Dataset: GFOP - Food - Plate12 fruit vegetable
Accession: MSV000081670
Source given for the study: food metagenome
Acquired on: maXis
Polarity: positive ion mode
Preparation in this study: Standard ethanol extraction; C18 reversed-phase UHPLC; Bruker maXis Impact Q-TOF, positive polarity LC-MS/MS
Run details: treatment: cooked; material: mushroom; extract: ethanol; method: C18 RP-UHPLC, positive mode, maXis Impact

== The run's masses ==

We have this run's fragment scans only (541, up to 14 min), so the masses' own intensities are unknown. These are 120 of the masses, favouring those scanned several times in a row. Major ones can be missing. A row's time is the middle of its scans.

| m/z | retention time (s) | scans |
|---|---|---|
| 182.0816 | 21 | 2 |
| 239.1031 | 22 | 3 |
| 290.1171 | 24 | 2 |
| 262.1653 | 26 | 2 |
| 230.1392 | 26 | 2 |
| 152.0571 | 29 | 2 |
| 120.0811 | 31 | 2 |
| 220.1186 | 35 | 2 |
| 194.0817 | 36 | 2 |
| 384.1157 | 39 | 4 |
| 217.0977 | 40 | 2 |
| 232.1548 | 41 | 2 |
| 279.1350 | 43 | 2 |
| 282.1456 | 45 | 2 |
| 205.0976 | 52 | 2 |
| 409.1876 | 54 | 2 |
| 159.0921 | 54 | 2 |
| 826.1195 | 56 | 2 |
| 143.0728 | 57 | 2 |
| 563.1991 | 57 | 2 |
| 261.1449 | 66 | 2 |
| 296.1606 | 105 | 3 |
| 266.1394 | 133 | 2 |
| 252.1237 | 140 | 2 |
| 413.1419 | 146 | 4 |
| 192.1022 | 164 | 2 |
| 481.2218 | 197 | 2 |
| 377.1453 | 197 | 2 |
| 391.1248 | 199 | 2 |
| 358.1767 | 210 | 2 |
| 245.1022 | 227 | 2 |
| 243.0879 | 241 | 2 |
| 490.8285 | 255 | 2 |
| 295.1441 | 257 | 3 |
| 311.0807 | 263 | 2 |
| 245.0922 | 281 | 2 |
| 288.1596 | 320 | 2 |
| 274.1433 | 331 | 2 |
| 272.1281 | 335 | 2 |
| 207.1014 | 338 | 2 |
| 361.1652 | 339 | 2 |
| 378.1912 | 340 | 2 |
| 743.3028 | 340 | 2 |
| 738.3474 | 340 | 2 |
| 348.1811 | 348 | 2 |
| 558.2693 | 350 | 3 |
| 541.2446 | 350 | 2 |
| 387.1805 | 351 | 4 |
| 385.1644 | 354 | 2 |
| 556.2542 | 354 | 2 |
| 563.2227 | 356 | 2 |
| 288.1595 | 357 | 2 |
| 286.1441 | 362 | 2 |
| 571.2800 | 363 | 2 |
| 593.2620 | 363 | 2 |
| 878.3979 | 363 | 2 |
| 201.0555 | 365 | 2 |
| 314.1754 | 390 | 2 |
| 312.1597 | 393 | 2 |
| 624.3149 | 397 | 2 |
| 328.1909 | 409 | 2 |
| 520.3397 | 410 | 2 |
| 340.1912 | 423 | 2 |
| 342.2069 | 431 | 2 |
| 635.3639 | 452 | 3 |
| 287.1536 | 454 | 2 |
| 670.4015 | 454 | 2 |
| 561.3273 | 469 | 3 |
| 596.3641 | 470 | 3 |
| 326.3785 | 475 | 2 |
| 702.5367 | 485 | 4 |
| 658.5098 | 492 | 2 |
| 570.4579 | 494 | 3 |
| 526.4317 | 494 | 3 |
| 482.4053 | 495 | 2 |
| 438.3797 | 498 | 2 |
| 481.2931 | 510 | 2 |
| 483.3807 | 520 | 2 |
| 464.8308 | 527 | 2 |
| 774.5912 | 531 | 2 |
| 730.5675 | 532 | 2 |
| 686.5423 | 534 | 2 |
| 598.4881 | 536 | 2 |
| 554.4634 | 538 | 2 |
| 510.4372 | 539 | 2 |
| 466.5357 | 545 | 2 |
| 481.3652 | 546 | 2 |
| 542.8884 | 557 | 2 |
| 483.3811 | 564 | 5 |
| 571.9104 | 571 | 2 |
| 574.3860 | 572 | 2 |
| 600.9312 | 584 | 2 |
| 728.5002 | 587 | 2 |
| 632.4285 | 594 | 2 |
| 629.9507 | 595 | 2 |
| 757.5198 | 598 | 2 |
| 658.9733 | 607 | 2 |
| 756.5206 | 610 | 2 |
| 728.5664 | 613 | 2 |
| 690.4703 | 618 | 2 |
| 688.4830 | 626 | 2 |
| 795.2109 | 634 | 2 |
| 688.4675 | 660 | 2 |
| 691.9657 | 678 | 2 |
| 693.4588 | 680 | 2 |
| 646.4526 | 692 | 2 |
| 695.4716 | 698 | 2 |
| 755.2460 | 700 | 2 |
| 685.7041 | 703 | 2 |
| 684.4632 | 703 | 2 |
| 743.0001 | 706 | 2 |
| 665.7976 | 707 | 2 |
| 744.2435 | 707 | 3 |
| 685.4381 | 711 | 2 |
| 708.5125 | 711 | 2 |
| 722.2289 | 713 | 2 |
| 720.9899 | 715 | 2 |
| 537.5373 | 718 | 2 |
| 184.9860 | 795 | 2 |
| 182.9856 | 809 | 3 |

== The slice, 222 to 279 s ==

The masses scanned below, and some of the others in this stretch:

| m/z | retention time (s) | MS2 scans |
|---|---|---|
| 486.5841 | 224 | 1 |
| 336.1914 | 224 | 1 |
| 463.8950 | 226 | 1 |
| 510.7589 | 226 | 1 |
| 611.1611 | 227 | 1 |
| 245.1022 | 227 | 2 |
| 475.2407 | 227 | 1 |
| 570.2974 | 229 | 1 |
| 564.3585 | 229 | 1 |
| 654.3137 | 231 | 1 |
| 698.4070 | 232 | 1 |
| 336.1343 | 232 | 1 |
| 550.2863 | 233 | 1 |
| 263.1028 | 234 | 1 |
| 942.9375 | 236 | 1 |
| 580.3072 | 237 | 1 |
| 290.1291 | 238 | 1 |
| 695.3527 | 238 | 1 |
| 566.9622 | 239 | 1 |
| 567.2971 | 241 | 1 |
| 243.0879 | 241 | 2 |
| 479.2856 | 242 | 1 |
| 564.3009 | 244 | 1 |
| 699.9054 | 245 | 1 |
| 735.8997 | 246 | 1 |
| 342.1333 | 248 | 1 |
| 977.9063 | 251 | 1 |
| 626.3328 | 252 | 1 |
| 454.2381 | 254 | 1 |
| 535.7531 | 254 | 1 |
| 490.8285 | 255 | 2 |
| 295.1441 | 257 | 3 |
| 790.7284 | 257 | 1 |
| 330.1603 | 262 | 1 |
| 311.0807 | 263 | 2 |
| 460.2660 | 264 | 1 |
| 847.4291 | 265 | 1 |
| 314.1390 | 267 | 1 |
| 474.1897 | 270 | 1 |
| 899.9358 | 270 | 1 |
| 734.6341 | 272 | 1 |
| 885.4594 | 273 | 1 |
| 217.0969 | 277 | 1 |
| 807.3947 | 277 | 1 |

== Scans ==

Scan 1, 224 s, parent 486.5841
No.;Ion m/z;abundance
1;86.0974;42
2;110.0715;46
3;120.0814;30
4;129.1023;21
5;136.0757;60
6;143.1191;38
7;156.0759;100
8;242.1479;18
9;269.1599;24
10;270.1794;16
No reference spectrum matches. No formula scored well. By mass alone: 143.1191 C7H15N2O+, 120.0814 C8H10N+, 86.0974 C5H12N+. Commonly read as 120.0814 (phenylalanine immonium), 86.0974 (leucine or isoleucine immonium), though other structures fit.

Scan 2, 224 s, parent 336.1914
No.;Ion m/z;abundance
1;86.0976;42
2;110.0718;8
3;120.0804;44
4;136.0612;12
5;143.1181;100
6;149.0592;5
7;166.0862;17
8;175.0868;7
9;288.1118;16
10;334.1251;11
Likely formula C17H25N3O4 ([M+H]+, ion C17H26N3O4+). (p = 0.96).
Fragment ions: 175.0868 C10H11N2O+; 166.0862 C9H12NO2+; 149.0592 C9H9O2+; 143.1181 C7H15N2O+; 136.0612 C4H10NO4+; 120.0804 C8H10N+; 110.0718 C5H8N3+
Candidates for C17H25N3O4 [M+H]+, with the chance of each: Gly-Leu-Phe, CC(C)CC(NC(=O)CN)C(=O)NC(Cc1ccccc1)C(=O)O 0.20; Leu-Gly-Phe, CC(C)CC(N)C(=O)NCC(=O)NC(Cc1ccccc1)C(=O)O 0.05; Val-Ala-Phe, CC(NC(=O)C(N)C(C)C)C(=O)NC(Cc1ccccc1)C(=O)O 0.04; not listed 0.71

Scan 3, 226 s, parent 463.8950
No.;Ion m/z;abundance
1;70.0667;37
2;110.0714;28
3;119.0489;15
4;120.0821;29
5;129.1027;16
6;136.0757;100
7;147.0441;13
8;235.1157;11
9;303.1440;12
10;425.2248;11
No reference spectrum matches. No formula scored well. By mass alone: 129.1027 C6H13N2O+.

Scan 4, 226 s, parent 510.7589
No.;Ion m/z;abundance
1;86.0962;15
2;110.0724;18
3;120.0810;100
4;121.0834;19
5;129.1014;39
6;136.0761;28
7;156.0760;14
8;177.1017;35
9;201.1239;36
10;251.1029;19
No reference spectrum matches. No formula scored well. By mass alone: 136.0761 C8H10NO+, 120.0810 C8H10N+, 86.0962 C5H12N+. Commonly read as 136.0761 (tyrosine immonium), 120.0810 (phenylalanine immonium), 86.0962 (leucine or isoleucine immonium), though other structures fit.

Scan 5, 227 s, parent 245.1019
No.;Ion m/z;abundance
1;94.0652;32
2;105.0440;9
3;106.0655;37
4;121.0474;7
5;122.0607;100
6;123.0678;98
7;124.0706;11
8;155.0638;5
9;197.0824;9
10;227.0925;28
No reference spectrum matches. No formula scored well. Precursor loses H2O to 227.0925. By mass alone: 122.0607 C7H8NO+, 106.0655 C7H8N+, 94.0652 C6H8N+.

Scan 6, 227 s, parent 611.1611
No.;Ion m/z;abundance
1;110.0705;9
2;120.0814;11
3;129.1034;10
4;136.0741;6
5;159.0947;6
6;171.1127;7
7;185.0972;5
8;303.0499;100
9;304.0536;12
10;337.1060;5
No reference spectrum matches. No formula scored well. By mass alone: 129.1034 C6H13N2O+, 120.0814 C8H10N+.

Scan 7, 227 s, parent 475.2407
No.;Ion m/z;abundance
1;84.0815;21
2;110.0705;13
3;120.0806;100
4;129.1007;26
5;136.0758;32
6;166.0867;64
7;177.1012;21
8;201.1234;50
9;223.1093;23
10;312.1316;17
Tentative composition C20H35N4O9+. The call may need more than this one scan. (p = 0.65).
Fragment ions: 312.1316 C14H20N2O6+•; 223.1093 C11H15N2O3+; 201.1234 C9H17N2O3+; 166.0867 C9H12NO2+; 136.0758 C8H10NO+; 120.0806 C8H10N+; 110.0705 C5H8N3+; 84.0815 C5H10N+

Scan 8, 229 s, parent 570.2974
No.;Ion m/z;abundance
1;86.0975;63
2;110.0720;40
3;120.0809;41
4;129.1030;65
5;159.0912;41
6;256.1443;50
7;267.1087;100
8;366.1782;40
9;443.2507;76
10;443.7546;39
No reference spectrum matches. No formula scored well. By mass alone: 159.0912 C10H11N2+, 129.1030 C6H13N2O+, 120.0809 C8H10N+, 86.0975 C5H12N+. Commonly read as 159.0912 (tryptophan immonium), 120.0809 (phenylalanine immonium), 86.0975 (leucine or isoleucine immonium), though other structures fit.

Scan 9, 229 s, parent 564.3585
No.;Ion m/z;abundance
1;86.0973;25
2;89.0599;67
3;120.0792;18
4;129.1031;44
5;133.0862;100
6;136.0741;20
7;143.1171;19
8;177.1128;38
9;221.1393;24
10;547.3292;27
Ion formula C24H54NO13+; adduct and structure open. (p = 0.94). Likely class: Organooxygen compounds.
Fragment ions: 221.1393 C10H21O5+; 177.1128 C8H17O4+; 133.0862 C6H13O3+; 89.0599 C4H9O2+

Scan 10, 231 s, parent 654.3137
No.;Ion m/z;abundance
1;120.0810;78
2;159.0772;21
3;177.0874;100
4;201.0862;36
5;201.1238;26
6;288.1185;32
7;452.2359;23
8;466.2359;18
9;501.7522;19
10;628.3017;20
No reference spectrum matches. No formula scored well. By mass alone: 120.0810 C8H10N+. Commonly read as 120.0810 (phenylalanine immonium), though other structures fit.

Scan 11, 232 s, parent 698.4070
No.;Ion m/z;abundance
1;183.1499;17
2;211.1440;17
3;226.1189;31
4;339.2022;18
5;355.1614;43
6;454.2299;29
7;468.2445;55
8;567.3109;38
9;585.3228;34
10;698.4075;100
Likely formula C32H55N7O10 ([M+H]+, ion C32H56N7O10+). (p = 0.88). Likely class: Carboxylic acids and derivatives. A better scan would help confirm this.
Fragment ions: 698.4075 C32H56N7O10+ precursor; 585.3228 C26H45N6O9+; 454.2299 C20H32N5O7+; 226.1189 C10H16N3O3+; 211.1440 C11H19N2O2+; 183.1499 C10H19N2O+

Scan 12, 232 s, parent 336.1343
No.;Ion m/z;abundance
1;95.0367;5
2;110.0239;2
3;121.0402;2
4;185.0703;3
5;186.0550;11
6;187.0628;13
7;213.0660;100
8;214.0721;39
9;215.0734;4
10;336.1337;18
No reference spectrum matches. No formula scored well.

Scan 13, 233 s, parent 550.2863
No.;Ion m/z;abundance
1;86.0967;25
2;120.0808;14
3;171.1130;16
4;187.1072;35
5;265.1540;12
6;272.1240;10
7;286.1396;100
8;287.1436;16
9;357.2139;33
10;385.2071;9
Tentative composition C26H40N5O8+. (p = 0.54).
Fragment ions: 385.2071 C17H29N4O6+; 357.2139 C16H29N4O5+; 286.1396 C12H20N3O5+; 272.1240 C11H18N3O5+; 265.1540 C14H21N2O3+; 187.1072 C8H15N2O3+; 171.1130 C8H15N2O2+; 120.0808 C8H10N+; 86.0967 C5H12N+

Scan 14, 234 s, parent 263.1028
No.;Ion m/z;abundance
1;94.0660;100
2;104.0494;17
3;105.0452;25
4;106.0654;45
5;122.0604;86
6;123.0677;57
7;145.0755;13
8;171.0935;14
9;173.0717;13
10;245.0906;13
Likely formula C13H14N2O4 ([M+H]+, ion C13H15N2O4+). (p = 0.82).
Fragment ions: 173.0717 C10H9N2O+ (C3H6O3 lost); 145.0755 C9H9N2+; 123.0677 C7H9NO+•; 122.0604 C7H8NO+; 106.0654 C7H8N+; 105.0452 C6H5N2+; 104.0494 C7H6N+; 94.0660 C6H8N+

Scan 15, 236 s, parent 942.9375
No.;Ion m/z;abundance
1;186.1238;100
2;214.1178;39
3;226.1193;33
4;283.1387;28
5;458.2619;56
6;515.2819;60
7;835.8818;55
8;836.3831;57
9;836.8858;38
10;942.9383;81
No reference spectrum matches. No formula scored well.

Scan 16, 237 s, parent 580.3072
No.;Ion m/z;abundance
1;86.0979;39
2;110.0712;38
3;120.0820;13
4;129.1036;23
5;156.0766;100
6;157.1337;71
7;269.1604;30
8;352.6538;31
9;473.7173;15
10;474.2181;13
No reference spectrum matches. No formula scored well. By mass alone: 156.0766 C6H10N3O2+, 110.0712 C5H8N3+. Commonly read as 110.0712 (histidine immonium), though other structures fit.

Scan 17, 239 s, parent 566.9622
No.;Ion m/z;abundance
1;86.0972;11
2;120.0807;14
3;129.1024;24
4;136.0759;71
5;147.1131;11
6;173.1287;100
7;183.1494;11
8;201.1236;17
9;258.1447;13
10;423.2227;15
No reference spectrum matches. No formula scored well. By mass alone: 147.1131 C6H15N2O2+, 120.0807 C8H10N+, 86.0972 C5H12N+.

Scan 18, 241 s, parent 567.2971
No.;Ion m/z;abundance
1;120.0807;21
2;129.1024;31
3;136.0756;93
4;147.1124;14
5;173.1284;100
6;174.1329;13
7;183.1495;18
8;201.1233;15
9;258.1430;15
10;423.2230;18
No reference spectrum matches. No formula scored well. By mass alone: 147.1124 C6H15N2O2+, 120.0807 C8H10N+. Commonly read as 120.0807 (phenylalanine immonium), though other structures fit.

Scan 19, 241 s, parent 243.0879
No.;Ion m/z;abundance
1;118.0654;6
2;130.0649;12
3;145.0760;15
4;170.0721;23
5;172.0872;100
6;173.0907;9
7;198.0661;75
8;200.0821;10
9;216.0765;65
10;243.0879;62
[M+H]+ of lumichrome (C12H10N4O2); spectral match. Cc1cc2nc3nc(O)nc(O)c3nc2cc1C.
Fragment ions: 243.0879 C12H11N4O2+ precursor; 216.0765 C11H10N3O2+ (HCN lost); 200.0821 C11H10N3O+ (HNCO lost); 198.0661 C11H8N3O+ (CH3NO lost); 172.0872 C10H10N3+ (C2HNO2 lost); 170.0721 C10H8N3+ (C2H3NO2 lost); 145.0760 C9H9N2+ (C3H2N2O2 lost); 130.0649 C9H8N+; 118.0654 C8H8N+

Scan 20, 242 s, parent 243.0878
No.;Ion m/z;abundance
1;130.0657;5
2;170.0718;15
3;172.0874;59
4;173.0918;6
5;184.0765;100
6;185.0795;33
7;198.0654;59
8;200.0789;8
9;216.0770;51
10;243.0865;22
Formula C12H10N4O2 ([M+H]+), rings plus double bonds: 10. No structure assigned.
Fragment ions: 243.0865 C12H11N4O2+ precursor; 216.0770 C11H10N3O2+ (HCN lost); 198.0654 C11H8N3O+ (CH3NO lost); 172.0874 C10H10N3+ (C2HNO2 lost); 170.0718 C10H8N3+ (C2H3NO2 lost); 130.0657 C9H8N+

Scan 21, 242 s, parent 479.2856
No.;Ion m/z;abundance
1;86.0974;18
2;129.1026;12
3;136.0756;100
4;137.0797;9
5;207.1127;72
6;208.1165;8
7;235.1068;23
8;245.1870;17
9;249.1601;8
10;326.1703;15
Likely formula C24H38N4O6 ([M+H]+, ion C24H39N4O6+). (p = 0.91).
Fragment ions: 326.1703 C15H24N3O5+; 249.1601 C14H21N2O2+; 245.1870 C12H25N2O3+; 235.1068 C12H15N2O3+; 207.1127 C11H15N2O2+; 136.0756 C8H10NO+; 129.1026 C6H13N2O+; 86.0974 C5H12N+

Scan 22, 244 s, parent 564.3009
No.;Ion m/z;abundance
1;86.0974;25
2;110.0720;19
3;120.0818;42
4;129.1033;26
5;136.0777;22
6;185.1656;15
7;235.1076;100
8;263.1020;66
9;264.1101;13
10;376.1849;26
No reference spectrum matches. No formula scored well. By mass alone: 129.1033 C6H13N2O+, 120.0818 C8H10N+, 86.0974 C5H12N+. Commonly read as 120.0818 (phenylalanine immonium), 86.0974 (leucine or isoleucine immonium), though other structures fit.

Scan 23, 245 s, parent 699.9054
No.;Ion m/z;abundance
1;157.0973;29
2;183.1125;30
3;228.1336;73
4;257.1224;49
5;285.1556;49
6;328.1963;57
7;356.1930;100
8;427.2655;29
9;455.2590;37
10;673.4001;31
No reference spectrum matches. No formula scored well.

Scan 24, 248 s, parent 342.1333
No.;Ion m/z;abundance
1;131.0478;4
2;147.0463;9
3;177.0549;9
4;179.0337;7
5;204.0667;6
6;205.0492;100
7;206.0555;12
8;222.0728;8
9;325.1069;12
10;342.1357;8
Tentative composition C19H20NO5+. (p = 0.71).
Fragment ions: 342.1357 C19H20NO5+ precursor; 325.1069 C19H17O5+ (NH3 lost); 205.0492 C11H9O4+; 204.0667 C11H10NO3+; 179.0337 C9H7O4+; 177.0549 C10H9O3+

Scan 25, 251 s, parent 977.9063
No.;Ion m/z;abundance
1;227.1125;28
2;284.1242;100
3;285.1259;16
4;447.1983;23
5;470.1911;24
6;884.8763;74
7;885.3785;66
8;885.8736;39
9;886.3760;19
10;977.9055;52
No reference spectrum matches. No formula scored well.

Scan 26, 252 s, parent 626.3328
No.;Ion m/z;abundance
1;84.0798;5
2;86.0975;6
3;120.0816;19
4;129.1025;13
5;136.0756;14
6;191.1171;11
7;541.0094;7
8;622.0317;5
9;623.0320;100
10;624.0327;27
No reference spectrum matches. No formula scored well. By mass alone: 120.0816 C8H10N+, 86.0975 C5H12N+. Commonly read as 120.0816 (phenylalanine immonium), though other structures fit.

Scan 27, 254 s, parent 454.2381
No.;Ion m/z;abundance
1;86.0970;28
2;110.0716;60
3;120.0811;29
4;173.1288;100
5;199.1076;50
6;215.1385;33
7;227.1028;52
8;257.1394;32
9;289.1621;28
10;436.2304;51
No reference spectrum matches. No formula scored well. By mass alone: 120.0811 C8H10N+, 86.0970 C5H12N+. Commonly read as 120.0811 (phenylalanine immonium), 86.0970 (leucine or isoleucine immonium), though other structures fit.

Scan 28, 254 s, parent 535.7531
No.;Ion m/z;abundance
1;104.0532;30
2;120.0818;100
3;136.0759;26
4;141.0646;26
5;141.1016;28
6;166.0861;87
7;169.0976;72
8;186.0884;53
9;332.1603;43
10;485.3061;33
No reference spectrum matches. No formula scored well. By mass alone: 120.0818 C8H10N+. Commonly read as 120.0818 (phenylalanine immonium), though other structures fit.

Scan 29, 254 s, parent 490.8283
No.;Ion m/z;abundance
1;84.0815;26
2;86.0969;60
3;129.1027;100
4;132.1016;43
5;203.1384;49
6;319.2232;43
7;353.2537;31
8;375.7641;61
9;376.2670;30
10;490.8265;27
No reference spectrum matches. No formula scored well. By mass alone: 129.1027 C6H13N2O+, 86.0969 C5H12N+, 84.0815 C5H10N+. Commonly read as 86.0969 (leucine or isoleucine immonium), 84.0815 (lysine or pipecolate immonium), though other structures fit.

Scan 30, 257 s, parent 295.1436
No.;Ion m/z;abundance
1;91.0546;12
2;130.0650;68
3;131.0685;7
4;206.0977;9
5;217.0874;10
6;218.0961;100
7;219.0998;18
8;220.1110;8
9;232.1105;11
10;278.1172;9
Tentative composition C18H19N2O2+. (p = 0.73).
Fragment ions: 278.1172 C18H16NO2+ (NH3 lost); 218.0961 C16H12N+ (C2H7NO2 lost); 206.0977 C15H12N+ (C3H7NO2 lost); 130.0650 C9H8N+; 91.0546 C7H7+

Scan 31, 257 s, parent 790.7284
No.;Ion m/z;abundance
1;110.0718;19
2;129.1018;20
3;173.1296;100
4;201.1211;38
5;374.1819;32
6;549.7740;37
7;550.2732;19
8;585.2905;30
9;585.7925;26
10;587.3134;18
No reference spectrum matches. No formula scored well.

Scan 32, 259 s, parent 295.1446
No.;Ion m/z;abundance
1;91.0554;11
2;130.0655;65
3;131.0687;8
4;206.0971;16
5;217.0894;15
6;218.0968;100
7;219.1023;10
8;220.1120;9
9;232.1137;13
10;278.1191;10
Tentative composition C18H19N2O2+. (p = 0.73).
Fragment ions: 278.1191 C18H16NO2+ (NH3 lost); 232.1137 C17H14N+ (CH5NO2 lost); 220.1120 C16H14N+ (C2H5NO2 lost); 218.0968 C16H12N+ (C2H7NO2 lost); 217.0894 C16H11N+•; 206.0971 C15H12N+ (C3H7NO2 lost); 130.0655 C9H8N+

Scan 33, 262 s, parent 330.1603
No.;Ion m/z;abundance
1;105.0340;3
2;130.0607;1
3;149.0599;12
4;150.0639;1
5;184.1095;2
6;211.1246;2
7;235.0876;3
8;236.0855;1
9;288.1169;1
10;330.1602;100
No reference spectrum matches. Tentative formulas, best first: C18H21FN3O2+ 0.09.

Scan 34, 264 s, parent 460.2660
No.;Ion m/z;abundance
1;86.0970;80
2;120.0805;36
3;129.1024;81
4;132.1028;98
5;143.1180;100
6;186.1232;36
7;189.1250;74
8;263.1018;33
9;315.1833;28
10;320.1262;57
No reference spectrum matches. No formula scored well. By mass alone: 132.1028 C6H14NO2+, 120.0805 C8H10N+, 86.0970 C5H12N+. Commonly read as 120.0805 (phenylalanine immonium), 86.0970 (leucine or isoleucine immonium), though other structures fit.

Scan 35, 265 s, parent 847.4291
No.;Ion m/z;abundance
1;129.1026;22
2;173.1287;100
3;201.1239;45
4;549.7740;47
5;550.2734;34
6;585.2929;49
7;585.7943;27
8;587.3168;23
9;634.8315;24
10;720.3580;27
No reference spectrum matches. No formula scored well. By mass alone: 129.1026 C6H13N2O+.

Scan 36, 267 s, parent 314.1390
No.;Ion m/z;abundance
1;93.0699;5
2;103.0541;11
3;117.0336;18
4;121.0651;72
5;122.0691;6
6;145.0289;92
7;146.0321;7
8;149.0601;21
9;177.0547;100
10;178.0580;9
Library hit: feruloyltyramine; C18H19NO4; [M+H]+; COc1cc(C=CC(=O)NCCc2ccc(O)cc2)ccc1O. (Phenols).
Fragment ions: 177.0547 C10H9O3+ feruloyl acylium; 149.0601 C9H9O2+; 145.0289 C9H5O2+; 121.0651 C8H9O+; 117.0336 C8H5O+; 103.0541 C8H7+; 93.0699 C7H9+

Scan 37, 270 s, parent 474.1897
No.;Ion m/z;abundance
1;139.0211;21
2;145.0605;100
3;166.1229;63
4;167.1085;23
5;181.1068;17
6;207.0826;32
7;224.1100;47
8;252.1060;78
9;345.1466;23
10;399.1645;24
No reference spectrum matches. No formula scored well. Precursor loses C5H7NO3 to 345.1466. By mass alone: 145.0605 C5H9N2O3+.

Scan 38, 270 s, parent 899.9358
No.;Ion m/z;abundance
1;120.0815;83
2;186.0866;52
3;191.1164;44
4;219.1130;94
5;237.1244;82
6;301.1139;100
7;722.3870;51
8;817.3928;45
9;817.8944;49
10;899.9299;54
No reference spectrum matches. No formula scored well. By mass alone: 120.0815 C8H10N+. Commonly read as 120.0815 (phenylalanine immonium), though other structures fit.

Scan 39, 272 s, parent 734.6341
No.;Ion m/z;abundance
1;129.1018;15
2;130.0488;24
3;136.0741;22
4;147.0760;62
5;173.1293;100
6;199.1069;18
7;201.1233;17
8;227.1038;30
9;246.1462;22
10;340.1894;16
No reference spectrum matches. No formula scored well. By mass alone: 147.0760 C5H11N2O3+.

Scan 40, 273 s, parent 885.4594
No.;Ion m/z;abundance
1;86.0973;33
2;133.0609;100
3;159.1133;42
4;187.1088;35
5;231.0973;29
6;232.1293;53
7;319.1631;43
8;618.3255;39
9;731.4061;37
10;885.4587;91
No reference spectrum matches. No formula scored well. By mass alone: 86.0973 C5H12N+. Commonly read as 86.0973 (leucine or isoleucine immonium), though other structures fit.

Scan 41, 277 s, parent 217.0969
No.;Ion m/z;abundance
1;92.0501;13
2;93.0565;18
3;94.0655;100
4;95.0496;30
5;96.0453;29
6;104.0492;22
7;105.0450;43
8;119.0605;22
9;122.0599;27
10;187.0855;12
Likely formula C12H12N2O2 ([M+H]+, ion C12H13N2O2+). (p = 0.78).
Fragment ions: 122.0599 C7H8NO+ (C5H5NO lost); 119.0605 C7H7N2+ (C5H6O2 lost); 105.0450 C6H5N2+; 104.0492 C7H6N+; 96.0453 C5H6NO+; 95.0496 C6H7O+; 94.0655 C6H8N+; 93.0565 C6H7N+•; 92.0501 C6H6N+

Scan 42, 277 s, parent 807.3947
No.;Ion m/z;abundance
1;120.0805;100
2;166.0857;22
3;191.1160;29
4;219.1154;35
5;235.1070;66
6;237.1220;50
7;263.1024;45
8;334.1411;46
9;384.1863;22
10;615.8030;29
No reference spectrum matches. No formula scored well. By mass alone: 120.0805 C8H10N+. Commonly read as 120.0805 (phenylalanine immonium), though other structures fit.

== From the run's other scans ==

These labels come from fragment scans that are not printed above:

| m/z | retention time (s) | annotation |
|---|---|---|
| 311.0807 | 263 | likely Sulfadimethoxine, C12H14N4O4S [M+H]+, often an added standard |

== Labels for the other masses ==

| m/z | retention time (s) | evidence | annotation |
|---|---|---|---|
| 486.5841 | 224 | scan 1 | unknown |
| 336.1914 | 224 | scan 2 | probably C17H25N3O4 [M+H]+ |
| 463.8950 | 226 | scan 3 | unknown |
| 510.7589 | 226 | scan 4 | unknown |
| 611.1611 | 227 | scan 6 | unknown |
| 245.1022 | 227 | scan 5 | unknown |
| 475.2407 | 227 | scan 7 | tentatively C20H35N4O9+ |
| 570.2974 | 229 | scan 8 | unknown |
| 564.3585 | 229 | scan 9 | C24H54NO13+ |
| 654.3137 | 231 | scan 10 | unknown |
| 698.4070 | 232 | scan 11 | probably C32H55N7O10 [M+H]+ |
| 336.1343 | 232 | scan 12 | unknown |
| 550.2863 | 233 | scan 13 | tentatively C26H40N5O8+ |
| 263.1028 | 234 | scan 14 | probably C13H14N2O4 [M+H]+ |
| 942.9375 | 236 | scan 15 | unknown |
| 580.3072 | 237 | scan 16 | unknown |
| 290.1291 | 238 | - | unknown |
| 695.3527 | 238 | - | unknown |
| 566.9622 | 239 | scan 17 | unknown |
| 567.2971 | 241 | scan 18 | unknown |
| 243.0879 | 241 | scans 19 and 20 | putatively lumichrome, C12H10N4O2 [M+H]+ |
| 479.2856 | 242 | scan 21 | probably C24H38N4O6 [M+H]+ |
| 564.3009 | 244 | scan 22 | unknown |
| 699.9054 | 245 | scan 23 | unknown |
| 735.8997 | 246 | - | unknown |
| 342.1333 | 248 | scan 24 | tentatively C19H20NO5+ |
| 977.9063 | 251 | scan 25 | unknown |
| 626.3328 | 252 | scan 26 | unknown |
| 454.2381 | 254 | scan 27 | unknown |
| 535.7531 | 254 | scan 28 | unknown |
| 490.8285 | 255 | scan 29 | unknown |
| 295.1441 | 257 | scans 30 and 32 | tentatively C18H19N2O2+ |
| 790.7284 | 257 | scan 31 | unknown |
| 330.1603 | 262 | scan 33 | unknown |
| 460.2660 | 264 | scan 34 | unknown |
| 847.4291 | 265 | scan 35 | unknown |
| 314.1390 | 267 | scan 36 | putatively feruloyltyramine, C18H19NO4 [M+H]+ |
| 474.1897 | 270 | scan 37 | unknown |
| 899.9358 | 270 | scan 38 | unknown |
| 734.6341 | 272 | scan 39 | unknown |
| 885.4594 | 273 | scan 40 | unknown |
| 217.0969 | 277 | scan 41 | probably C12H12N2O2 [M+H]+ |
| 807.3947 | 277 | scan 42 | unknown |